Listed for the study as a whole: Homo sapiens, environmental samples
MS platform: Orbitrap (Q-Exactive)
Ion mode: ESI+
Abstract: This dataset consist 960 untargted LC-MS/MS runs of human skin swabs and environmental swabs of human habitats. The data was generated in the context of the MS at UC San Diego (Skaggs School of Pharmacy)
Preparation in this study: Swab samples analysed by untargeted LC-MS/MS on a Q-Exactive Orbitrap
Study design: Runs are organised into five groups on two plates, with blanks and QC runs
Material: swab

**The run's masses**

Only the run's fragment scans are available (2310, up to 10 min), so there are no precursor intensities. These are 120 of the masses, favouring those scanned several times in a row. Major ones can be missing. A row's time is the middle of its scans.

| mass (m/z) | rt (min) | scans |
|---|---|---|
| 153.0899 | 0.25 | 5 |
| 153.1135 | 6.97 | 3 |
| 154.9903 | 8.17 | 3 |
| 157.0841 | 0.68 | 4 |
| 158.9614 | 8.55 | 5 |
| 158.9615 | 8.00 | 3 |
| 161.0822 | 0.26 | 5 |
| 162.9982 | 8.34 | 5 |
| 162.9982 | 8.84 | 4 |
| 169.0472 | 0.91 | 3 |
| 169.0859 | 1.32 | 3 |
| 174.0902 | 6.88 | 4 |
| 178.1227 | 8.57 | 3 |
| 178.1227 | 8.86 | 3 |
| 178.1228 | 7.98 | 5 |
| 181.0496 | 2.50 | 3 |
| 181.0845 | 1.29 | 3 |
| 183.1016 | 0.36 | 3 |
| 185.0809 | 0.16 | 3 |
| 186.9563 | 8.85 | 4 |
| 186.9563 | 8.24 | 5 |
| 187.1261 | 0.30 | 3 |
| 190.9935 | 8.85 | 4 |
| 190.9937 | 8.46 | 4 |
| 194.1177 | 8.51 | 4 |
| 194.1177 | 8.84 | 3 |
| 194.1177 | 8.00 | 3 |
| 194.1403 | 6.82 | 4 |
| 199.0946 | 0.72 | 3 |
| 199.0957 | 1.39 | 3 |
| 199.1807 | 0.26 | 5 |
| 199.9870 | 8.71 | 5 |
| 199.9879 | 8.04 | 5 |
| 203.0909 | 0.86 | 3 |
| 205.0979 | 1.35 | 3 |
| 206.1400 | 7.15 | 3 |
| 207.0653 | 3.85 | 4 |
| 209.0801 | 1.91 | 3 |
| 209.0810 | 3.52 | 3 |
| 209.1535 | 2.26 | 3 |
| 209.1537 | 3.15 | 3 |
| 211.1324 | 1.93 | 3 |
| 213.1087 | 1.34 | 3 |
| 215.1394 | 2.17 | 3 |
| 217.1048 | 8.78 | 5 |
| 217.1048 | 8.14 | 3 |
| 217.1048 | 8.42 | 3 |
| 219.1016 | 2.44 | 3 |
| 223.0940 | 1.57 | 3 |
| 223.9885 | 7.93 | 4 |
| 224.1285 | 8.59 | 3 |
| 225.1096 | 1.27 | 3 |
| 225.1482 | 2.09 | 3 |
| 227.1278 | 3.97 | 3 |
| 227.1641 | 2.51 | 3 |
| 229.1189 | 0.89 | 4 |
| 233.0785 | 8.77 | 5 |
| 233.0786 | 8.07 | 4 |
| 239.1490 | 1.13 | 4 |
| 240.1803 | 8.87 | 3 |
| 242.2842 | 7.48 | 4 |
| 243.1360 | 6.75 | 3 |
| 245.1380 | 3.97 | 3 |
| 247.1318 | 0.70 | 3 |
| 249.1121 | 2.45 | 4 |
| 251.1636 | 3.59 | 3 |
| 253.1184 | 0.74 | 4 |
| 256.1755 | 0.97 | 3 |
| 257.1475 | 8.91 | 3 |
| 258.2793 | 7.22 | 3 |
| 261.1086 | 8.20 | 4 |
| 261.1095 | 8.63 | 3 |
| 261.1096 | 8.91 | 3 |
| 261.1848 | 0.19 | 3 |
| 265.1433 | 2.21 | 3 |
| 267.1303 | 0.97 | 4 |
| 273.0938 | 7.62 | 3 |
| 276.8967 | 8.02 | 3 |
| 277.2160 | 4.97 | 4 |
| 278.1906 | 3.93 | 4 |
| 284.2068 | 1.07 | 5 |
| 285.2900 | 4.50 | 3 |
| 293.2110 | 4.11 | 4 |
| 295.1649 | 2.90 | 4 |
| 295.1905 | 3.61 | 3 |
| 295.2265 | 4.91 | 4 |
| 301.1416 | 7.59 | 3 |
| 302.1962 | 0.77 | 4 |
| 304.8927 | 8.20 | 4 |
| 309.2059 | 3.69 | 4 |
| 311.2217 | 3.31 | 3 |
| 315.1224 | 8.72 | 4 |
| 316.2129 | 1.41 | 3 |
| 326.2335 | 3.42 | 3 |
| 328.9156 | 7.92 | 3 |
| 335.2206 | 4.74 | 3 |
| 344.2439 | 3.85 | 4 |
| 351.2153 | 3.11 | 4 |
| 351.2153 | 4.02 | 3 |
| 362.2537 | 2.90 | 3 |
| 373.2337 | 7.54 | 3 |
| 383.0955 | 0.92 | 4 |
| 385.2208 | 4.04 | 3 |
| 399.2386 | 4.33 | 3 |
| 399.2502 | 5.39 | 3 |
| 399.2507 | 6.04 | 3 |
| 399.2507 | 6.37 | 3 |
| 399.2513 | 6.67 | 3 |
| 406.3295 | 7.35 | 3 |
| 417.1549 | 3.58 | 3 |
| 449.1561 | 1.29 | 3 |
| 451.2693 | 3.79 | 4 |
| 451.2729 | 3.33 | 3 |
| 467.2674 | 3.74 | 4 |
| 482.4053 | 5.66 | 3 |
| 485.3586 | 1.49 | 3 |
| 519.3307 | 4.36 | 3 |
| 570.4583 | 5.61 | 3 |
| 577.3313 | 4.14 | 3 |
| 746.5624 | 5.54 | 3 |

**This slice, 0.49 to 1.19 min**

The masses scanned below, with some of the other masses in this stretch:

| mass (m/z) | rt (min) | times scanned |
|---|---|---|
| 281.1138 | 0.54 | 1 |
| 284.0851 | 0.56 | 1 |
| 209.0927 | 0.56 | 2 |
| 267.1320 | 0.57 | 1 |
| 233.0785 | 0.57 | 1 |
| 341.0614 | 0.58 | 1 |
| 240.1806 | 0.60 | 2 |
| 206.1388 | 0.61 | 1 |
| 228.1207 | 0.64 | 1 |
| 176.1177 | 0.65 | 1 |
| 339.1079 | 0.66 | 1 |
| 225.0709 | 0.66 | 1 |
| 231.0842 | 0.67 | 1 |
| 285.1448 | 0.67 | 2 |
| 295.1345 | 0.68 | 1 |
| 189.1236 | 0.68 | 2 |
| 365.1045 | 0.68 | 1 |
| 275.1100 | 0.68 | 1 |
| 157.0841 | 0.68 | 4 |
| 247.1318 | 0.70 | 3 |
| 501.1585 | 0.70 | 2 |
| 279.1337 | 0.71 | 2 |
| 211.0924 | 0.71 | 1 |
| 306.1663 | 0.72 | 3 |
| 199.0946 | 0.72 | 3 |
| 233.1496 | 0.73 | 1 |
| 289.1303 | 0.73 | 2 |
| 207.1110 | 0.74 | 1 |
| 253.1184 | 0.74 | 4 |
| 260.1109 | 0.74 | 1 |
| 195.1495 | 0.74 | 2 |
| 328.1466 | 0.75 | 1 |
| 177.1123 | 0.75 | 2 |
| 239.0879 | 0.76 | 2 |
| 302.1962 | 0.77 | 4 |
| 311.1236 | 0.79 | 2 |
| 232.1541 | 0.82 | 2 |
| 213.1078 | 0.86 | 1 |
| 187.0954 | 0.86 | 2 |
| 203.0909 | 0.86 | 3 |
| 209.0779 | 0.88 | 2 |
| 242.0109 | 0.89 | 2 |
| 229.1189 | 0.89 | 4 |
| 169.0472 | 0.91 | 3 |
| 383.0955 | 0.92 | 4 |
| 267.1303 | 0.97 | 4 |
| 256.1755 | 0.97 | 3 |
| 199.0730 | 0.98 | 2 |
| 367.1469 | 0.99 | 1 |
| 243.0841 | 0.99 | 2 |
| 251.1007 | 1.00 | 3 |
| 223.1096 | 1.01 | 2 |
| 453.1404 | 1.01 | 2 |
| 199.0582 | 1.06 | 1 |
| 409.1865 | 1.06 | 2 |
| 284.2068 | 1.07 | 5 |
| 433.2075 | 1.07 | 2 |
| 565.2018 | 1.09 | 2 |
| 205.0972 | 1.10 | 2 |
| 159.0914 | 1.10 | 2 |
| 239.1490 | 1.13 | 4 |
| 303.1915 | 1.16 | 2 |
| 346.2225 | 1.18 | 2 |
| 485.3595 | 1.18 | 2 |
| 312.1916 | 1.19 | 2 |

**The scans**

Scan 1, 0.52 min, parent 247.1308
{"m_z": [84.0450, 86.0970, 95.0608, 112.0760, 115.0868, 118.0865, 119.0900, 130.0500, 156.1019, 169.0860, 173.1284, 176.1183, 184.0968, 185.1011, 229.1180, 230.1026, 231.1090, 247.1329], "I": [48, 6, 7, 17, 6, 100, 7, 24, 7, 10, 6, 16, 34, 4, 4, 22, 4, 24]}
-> Tentative composition C13H20NaO3+. This ion alone may not settle the call. Some main peaks are unassigned, so the spectrum may be mixed.

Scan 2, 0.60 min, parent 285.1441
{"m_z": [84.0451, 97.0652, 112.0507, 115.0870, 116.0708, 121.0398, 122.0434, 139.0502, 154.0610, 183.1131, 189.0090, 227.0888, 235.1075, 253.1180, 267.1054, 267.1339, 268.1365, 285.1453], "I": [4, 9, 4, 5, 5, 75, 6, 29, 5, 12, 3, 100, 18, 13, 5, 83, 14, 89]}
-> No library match. Formula: undetermined. Mass differences fit H2O to 267.1339, CH4O to 253.1180. By mass alone: 139.0502 C6H7N2O2+, 116.0708 C5H10NO2+, 97.0652 C6H9O+.

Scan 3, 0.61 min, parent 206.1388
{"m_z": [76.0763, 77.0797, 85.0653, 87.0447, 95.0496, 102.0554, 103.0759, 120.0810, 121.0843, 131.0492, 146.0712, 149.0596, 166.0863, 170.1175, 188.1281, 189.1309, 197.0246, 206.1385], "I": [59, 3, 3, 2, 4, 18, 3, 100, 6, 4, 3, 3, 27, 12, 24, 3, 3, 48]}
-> [M+H]+ of C9H19NO4, probably Dexpanthenol, CC(C)(CO)C(O)C(=O)NCCCO. Confidence 0.74.
Annotated peaks:
- 206.1385: precursor
- 188.1281: C9H18NO3+ (H2O lost)
- 170.1175: C9H16NO2+ (2 H2O lost)
- 120.0810: C8H10N+
- 102.0554: C4H8NO2+ (piece *C(=O)NCCCO)
- 76.0763: C3H10NO+
Ranked candidates for C9H19NO4 [M+H]+:
- 0.74 Dexpanthenol, CC(C)(CO)C(O)C(=O)NCCCO
- 0.26 none of these

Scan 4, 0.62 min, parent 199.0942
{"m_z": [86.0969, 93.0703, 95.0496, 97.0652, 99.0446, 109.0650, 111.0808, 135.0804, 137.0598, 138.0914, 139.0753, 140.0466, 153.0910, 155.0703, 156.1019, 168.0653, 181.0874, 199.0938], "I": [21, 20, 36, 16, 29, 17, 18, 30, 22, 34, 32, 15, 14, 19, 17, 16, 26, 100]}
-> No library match. Formula: undetermined.

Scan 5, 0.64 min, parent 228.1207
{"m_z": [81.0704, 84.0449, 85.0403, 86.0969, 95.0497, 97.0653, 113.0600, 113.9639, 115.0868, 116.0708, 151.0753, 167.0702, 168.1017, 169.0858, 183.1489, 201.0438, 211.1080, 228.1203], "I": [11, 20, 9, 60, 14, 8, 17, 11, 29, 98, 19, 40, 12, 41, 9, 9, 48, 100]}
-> Comes out with scan 3, and the two masses fit one molecule, C9H19NO4, as [M+H]+ there and [M+Na]+ here. The ion is then C9H19NNaO4+.
Annotated peaks:
- 228.1203: precursor
- 169.0858: C9H13O3+
- 168.1017: C9H14NO2+
- 151.0753: C9H11O2+
- 116.0708: C5H10NO2+
- 113.0600: C6H9O2+
- 97.0653: C6H9O+
- 95.0497: C6H7O+
- 86.0969: C5H12N+
- 84.0449: C4H6NO+
- 81.0704: C6H9+

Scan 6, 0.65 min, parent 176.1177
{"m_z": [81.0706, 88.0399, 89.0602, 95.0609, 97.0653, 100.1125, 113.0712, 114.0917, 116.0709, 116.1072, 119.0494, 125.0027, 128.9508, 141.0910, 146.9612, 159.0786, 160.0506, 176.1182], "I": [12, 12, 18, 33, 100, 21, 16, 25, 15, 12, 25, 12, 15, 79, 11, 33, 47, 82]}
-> Tentative composition C10H14N3+. A better scan would help confirm this. Some main peaks are unassigned, so the spectrum may be mixed.

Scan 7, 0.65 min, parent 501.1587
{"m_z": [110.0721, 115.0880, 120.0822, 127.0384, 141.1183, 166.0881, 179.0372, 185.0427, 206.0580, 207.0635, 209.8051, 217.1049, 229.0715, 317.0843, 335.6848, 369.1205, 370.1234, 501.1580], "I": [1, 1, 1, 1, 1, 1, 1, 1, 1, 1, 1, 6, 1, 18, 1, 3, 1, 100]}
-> Ion C20H30NaO13+, likely [M+Na]+ of C20H30O13; structure open. Confidence 0.82.
Annotated peaks:
- 501.1580: precursor
- 317.0843: C11H18NaO9+
- 229.0715: C10H13O6+
- 217.1049: C8H18NaO5+
- 207.0635: C9H12NaO4+
- 185.0427: C6H10NaO5+
- 127.0384: C6H7O3+
Ranked candidates for C20H30O13 [M+Na]+:
- 0.12 Kelampayoside A, COc1cc(OC2OC(COC3OCC(O)(CO)C3O)C(O)C(O)C2O)cc(OC)c1OC
- 0.07 COc1cc(OC2OC(COC3OCC(O)C(O)C3O)C(O)C(O)C2O)cc(OC)c1OC
- 0.04 COc1cc(CO)cc(OC)c1OC1OC(COC2OCC(O)C(O)C2O)C(O)C(O)C1O
- 0.77 none of these

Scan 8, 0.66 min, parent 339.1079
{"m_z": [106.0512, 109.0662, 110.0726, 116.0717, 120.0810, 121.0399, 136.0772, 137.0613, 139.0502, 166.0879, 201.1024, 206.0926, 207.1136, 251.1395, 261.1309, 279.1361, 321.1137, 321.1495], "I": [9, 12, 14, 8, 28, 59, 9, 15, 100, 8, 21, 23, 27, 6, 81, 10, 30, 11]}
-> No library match. Formula: undetermined. By mass alone: 139.0502 C6H7N2O2+, 120.0810 C8H10N+.

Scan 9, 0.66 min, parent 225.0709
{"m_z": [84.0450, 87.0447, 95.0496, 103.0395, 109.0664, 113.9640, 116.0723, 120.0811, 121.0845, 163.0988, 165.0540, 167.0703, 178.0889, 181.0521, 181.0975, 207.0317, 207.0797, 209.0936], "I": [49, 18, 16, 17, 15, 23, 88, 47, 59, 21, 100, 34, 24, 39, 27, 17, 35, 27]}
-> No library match. Formula: undetermined. By mass alone: 120.0811 C8H10N+, 95.0496 C6H7O+, 87.0447 C4H7O2+, 84.0450 C4H6NO+.

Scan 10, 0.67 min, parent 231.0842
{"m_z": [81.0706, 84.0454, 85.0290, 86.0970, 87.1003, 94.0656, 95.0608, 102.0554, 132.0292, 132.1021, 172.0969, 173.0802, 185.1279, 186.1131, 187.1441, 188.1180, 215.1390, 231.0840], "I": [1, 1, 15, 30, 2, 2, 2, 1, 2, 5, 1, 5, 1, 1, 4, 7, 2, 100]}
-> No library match. Formula: undetermined. By mass alone: 95.0608 C5H7N2+, 94.0656 C6H8N+.

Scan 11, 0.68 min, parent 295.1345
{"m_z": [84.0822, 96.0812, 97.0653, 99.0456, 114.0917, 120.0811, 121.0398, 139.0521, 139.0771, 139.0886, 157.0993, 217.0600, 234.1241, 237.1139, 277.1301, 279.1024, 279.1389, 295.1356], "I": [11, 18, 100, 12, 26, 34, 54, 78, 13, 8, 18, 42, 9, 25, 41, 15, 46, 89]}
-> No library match. Formula: undetermined. By mass alone: 114.0917 C6H12NO+, 97.0653 C6H9O+, 96.0812 C6H10N+.

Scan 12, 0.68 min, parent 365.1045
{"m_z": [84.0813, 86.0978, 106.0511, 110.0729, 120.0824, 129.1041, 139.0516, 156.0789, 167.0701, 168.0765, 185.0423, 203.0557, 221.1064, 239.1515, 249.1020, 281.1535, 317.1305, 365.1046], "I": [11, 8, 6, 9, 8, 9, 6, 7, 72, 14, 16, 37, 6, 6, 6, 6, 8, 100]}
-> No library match. Formula: undetermined. Mass differences fit C6H12O6 to 185.0423. By mass alone: 84.0813 C5H10N+.

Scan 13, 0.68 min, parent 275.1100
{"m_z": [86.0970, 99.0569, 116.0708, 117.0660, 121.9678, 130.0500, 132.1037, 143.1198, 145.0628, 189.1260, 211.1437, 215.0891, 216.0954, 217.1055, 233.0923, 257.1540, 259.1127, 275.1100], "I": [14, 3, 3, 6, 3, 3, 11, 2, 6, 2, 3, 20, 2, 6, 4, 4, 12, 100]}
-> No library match. Formula: undetermined. Mass differences fit C2H4O2 to 215.0891. By mass alone: 130.0500 C5H8NO3+, 117.0660 C4H9N2O2+, 116.0708 C5H10NO2+, 86.0970 C5H12N+.

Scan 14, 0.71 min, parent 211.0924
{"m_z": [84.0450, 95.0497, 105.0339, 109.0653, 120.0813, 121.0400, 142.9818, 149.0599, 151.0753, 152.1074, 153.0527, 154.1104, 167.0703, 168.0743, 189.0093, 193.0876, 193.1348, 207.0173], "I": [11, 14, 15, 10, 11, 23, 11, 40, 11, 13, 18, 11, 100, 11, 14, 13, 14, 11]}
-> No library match. Formula: undetermined. By mass alone: 120.0813 C8H10N+, 109.0653 C7H9O+, 95.0497 C6H7O+, 84.0450 C4H6NO+.

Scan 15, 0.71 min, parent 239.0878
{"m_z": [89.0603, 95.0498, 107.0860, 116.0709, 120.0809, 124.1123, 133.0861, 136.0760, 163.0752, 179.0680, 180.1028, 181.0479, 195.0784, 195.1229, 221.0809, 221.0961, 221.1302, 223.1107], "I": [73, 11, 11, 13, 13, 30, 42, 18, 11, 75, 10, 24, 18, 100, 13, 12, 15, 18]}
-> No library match. Formula: undetermined. Mass differences fit C2H4O2 to 179.0680. By mass alone: 133.0861 C6H13O3+, 107.0860 C8H11+, 95.0498 C6H7O+, 89.0603 C4H9O2+.

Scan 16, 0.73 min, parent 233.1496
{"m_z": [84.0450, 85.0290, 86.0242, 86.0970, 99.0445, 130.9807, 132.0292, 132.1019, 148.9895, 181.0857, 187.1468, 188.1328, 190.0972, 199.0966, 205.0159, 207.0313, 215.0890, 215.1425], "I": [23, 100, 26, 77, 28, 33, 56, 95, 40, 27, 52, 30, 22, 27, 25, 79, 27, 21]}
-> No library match. Formula: undetermined. By mass alone: 132.1019 C6H14NO2+, 99.0445 C5H7O2+, 86.0970 C5H12N+, 86.0242 C3H4NO2+, 85.0290 C4H5O2+, 84.0450 C4H6NO+.

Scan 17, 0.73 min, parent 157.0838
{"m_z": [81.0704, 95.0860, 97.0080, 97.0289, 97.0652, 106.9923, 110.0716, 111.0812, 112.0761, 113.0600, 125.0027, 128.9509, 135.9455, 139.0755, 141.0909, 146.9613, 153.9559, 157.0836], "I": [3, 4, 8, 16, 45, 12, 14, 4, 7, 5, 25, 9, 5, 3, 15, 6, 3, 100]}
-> Tentative composition C6H14NaO3+. This spectrum alone may not be enough to confirm it.

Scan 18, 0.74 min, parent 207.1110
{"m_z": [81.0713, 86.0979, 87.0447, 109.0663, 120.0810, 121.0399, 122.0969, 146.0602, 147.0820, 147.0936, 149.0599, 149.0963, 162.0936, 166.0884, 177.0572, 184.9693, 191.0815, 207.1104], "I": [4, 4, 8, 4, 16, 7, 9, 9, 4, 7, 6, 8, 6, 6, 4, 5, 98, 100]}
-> Tentative composition C9H16N2NaO2+. This ion alone may not settle the call.

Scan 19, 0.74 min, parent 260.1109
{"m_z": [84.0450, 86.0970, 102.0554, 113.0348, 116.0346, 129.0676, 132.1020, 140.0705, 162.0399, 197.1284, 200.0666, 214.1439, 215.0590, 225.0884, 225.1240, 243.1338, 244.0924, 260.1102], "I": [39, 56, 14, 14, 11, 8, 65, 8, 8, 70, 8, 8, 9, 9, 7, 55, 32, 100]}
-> Tentative composition C9H19NNaO6+. This ion alone may not settle the call. Confidence 0.83.
Annotated peaks:
- 260.1102: precursor
- 162.0399: C5H8NO5+
- 140.0705: C7H10NO2+
- 132.1020: C6H14NO2+
- 116.0346: C4H6NO3+
- 102.0554: C4H8NO2+
- 86.0970: C5H12N+
- 84.0450: C4H6NO+

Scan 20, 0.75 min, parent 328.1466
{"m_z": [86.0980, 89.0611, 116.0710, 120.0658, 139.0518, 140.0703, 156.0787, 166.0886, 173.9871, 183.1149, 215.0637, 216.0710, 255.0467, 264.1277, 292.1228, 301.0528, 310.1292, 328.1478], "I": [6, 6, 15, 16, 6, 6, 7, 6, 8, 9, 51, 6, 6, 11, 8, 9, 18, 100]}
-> Ion C12H23N3NaO6+, likely [M+Na]+ of C12H23N3O6; structure open. Confidence 0.75.
Annotated peaks:
- 328.1478: precursor
- 215.0637: C6H12N2NaO5+
- 140.0703: C7H10NO2+
- 120.0658: C4H10NO3+
- 116.0710: C5H10NO2+

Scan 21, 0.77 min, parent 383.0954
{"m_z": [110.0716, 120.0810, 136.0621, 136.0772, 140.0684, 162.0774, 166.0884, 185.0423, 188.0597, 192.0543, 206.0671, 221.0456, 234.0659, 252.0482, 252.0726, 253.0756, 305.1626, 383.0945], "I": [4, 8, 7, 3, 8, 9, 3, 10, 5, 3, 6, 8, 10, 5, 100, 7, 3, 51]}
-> Tentative composition C15H20NaO10+. Some main peaks are unassigned, so the spectrum may be mixed.

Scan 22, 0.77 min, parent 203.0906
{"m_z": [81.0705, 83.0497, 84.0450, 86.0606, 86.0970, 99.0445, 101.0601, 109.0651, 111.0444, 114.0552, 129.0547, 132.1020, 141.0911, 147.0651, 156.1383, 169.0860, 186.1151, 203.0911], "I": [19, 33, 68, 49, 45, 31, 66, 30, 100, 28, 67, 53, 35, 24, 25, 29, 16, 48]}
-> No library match. Formula: undetermined. By mass alone: 141.0911 C8H13O2+, 129.0547 C6H9O3+, 111.0444 C6H7O2+, 109.0651 C7H9O+, 101.0601 C5H9O2+, 99.0445 C5H7O2+, 86.0606 C4H8NO+, 84.0450 C4H6NO+, 83.0497 C5H7O+, 81.0705 C6H9+.

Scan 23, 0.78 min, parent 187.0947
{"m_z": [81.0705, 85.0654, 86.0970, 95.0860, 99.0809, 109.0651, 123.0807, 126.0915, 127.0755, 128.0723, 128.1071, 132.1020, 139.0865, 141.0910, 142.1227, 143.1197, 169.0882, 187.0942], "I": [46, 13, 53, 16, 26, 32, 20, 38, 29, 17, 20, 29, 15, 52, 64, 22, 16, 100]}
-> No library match. Formula: undetermined. By mass alone: 127.0755 C7H11O2+.

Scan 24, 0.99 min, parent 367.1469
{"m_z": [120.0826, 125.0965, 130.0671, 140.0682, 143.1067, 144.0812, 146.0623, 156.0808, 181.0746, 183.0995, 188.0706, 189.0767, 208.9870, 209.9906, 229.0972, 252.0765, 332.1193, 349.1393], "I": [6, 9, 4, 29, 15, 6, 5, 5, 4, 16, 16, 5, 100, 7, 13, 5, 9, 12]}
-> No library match. Formula: undetermined. By mass alone: 156.0808 C11H10N+, 144.0812 C10H10N+.

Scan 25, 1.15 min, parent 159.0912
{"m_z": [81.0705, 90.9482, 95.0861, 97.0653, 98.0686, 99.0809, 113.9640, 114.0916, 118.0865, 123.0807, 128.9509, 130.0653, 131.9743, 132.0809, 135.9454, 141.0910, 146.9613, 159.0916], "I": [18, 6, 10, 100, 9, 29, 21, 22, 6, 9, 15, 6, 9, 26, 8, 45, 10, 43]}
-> Tentative composition C10H11N2+. A better scan would help confirm this. Some main peaks are unassigned, so the spectrum may be mixed.

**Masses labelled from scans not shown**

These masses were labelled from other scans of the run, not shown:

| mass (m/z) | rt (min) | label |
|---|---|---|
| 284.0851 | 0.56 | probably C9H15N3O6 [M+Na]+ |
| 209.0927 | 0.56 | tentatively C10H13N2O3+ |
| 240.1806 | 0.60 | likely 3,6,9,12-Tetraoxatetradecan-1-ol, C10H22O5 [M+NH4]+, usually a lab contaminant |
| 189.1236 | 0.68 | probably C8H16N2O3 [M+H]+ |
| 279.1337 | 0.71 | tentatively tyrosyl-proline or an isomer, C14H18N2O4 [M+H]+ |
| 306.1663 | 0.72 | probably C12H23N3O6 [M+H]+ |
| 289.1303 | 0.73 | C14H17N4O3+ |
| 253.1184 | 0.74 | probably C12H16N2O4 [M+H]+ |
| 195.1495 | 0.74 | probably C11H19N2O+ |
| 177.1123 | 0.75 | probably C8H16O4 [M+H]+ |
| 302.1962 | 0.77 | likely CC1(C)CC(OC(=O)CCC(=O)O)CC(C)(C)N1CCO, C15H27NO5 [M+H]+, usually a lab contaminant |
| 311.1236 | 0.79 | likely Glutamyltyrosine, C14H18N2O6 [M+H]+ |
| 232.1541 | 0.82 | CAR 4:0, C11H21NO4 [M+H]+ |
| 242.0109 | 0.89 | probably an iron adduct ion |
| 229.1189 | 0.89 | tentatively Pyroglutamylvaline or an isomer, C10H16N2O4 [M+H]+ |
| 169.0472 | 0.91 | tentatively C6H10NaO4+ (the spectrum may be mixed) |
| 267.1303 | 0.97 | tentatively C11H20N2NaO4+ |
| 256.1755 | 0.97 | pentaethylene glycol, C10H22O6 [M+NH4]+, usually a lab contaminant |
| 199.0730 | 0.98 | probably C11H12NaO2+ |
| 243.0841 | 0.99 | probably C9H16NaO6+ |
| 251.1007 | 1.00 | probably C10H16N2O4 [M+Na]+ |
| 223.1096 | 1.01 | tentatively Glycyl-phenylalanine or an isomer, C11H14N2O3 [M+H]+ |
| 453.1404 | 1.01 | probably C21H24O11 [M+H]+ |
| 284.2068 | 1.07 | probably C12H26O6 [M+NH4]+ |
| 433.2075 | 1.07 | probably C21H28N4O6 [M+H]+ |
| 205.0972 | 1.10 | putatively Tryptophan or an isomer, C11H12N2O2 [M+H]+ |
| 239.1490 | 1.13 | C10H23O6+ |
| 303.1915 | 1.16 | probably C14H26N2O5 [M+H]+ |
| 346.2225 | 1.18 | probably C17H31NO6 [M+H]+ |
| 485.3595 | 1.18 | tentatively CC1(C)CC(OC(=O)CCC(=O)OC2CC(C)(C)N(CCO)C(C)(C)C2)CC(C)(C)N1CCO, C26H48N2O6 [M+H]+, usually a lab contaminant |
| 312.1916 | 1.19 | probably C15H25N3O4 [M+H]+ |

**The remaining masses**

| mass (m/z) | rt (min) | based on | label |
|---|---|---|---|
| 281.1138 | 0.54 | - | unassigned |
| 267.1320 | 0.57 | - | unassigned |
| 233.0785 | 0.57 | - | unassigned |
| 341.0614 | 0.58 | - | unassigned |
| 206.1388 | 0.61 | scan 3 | likely Dexpanthenol, C9H19NO4 [M+H]+ |
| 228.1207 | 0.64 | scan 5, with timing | probably [M+Na]+ of the molecule that gives 206.1388 (likely Dexpanthenol) |
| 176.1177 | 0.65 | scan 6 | tentatively C10H14N3+ (the spectrum may be mixed) |
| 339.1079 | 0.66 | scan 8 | unassigned |
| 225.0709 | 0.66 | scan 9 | unassigned |
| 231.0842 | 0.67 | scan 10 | unassigned |
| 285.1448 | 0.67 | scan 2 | unassigned |
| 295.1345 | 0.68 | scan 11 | unassigned |
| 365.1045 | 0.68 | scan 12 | unassigned |
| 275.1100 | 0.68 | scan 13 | unassigned |
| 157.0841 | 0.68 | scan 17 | tentatively C6H14NaO3+ |
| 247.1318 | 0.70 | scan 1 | tentatively C13H20NaO3+ (the spectrum may be mixed) |
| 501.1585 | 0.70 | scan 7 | probably C20H30O13 [M+Na]+ |
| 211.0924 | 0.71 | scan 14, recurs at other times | unassigned (perhaps background, or a peak's tail) |
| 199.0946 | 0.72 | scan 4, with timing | probably [M+Na]+ of the molecule that gives 177.1123 (C8H16O4) |
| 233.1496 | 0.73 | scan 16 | unassigned |
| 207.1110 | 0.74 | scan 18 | tentatively C9H16N2NaO2+ |
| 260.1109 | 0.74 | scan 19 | tentatively C9H19NNaO6+ |
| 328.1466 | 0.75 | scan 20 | probably C12H23N3O6 [M+Na]+ |
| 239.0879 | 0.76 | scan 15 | unassigned |
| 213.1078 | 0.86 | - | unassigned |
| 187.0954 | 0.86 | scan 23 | unassigned |
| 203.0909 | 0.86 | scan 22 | unassigned |
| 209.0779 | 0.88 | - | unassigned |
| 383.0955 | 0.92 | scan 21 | tentatively C15H20NaO10+ (the spectrum may be mixed) |
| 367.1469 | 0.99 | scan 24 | unassigned |
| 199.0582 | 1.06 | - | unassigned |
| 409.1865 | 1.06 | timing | probably [2M+H]+ of the molecule that gives 205.0972 (putatively Tryptophan or an isomer) |
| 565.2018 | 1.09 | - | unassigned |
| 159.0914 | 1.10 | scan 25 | tentatively C10H11N2+ (the spectrum may be mixed) |

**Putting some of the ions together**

- At 0.61 min, 2 masses probably come from one molecule, likely Dexpanthenol (C9H19NO4): 206.1388 [M+H]+ and 228.1207 [M+Na]+.
- At 0.75 min, 2 masses probably come from one molecule, C8H16O4: 177.1123 [M+H]+ and 199.0946 [M+Na]+.
- At 1.10 min, 2 masses probably come from one molecule, putatively Tryptophan or an isomer (C11H12N2O2): 205.0972 [M+H]+ and 409.1865 [2M+H]+.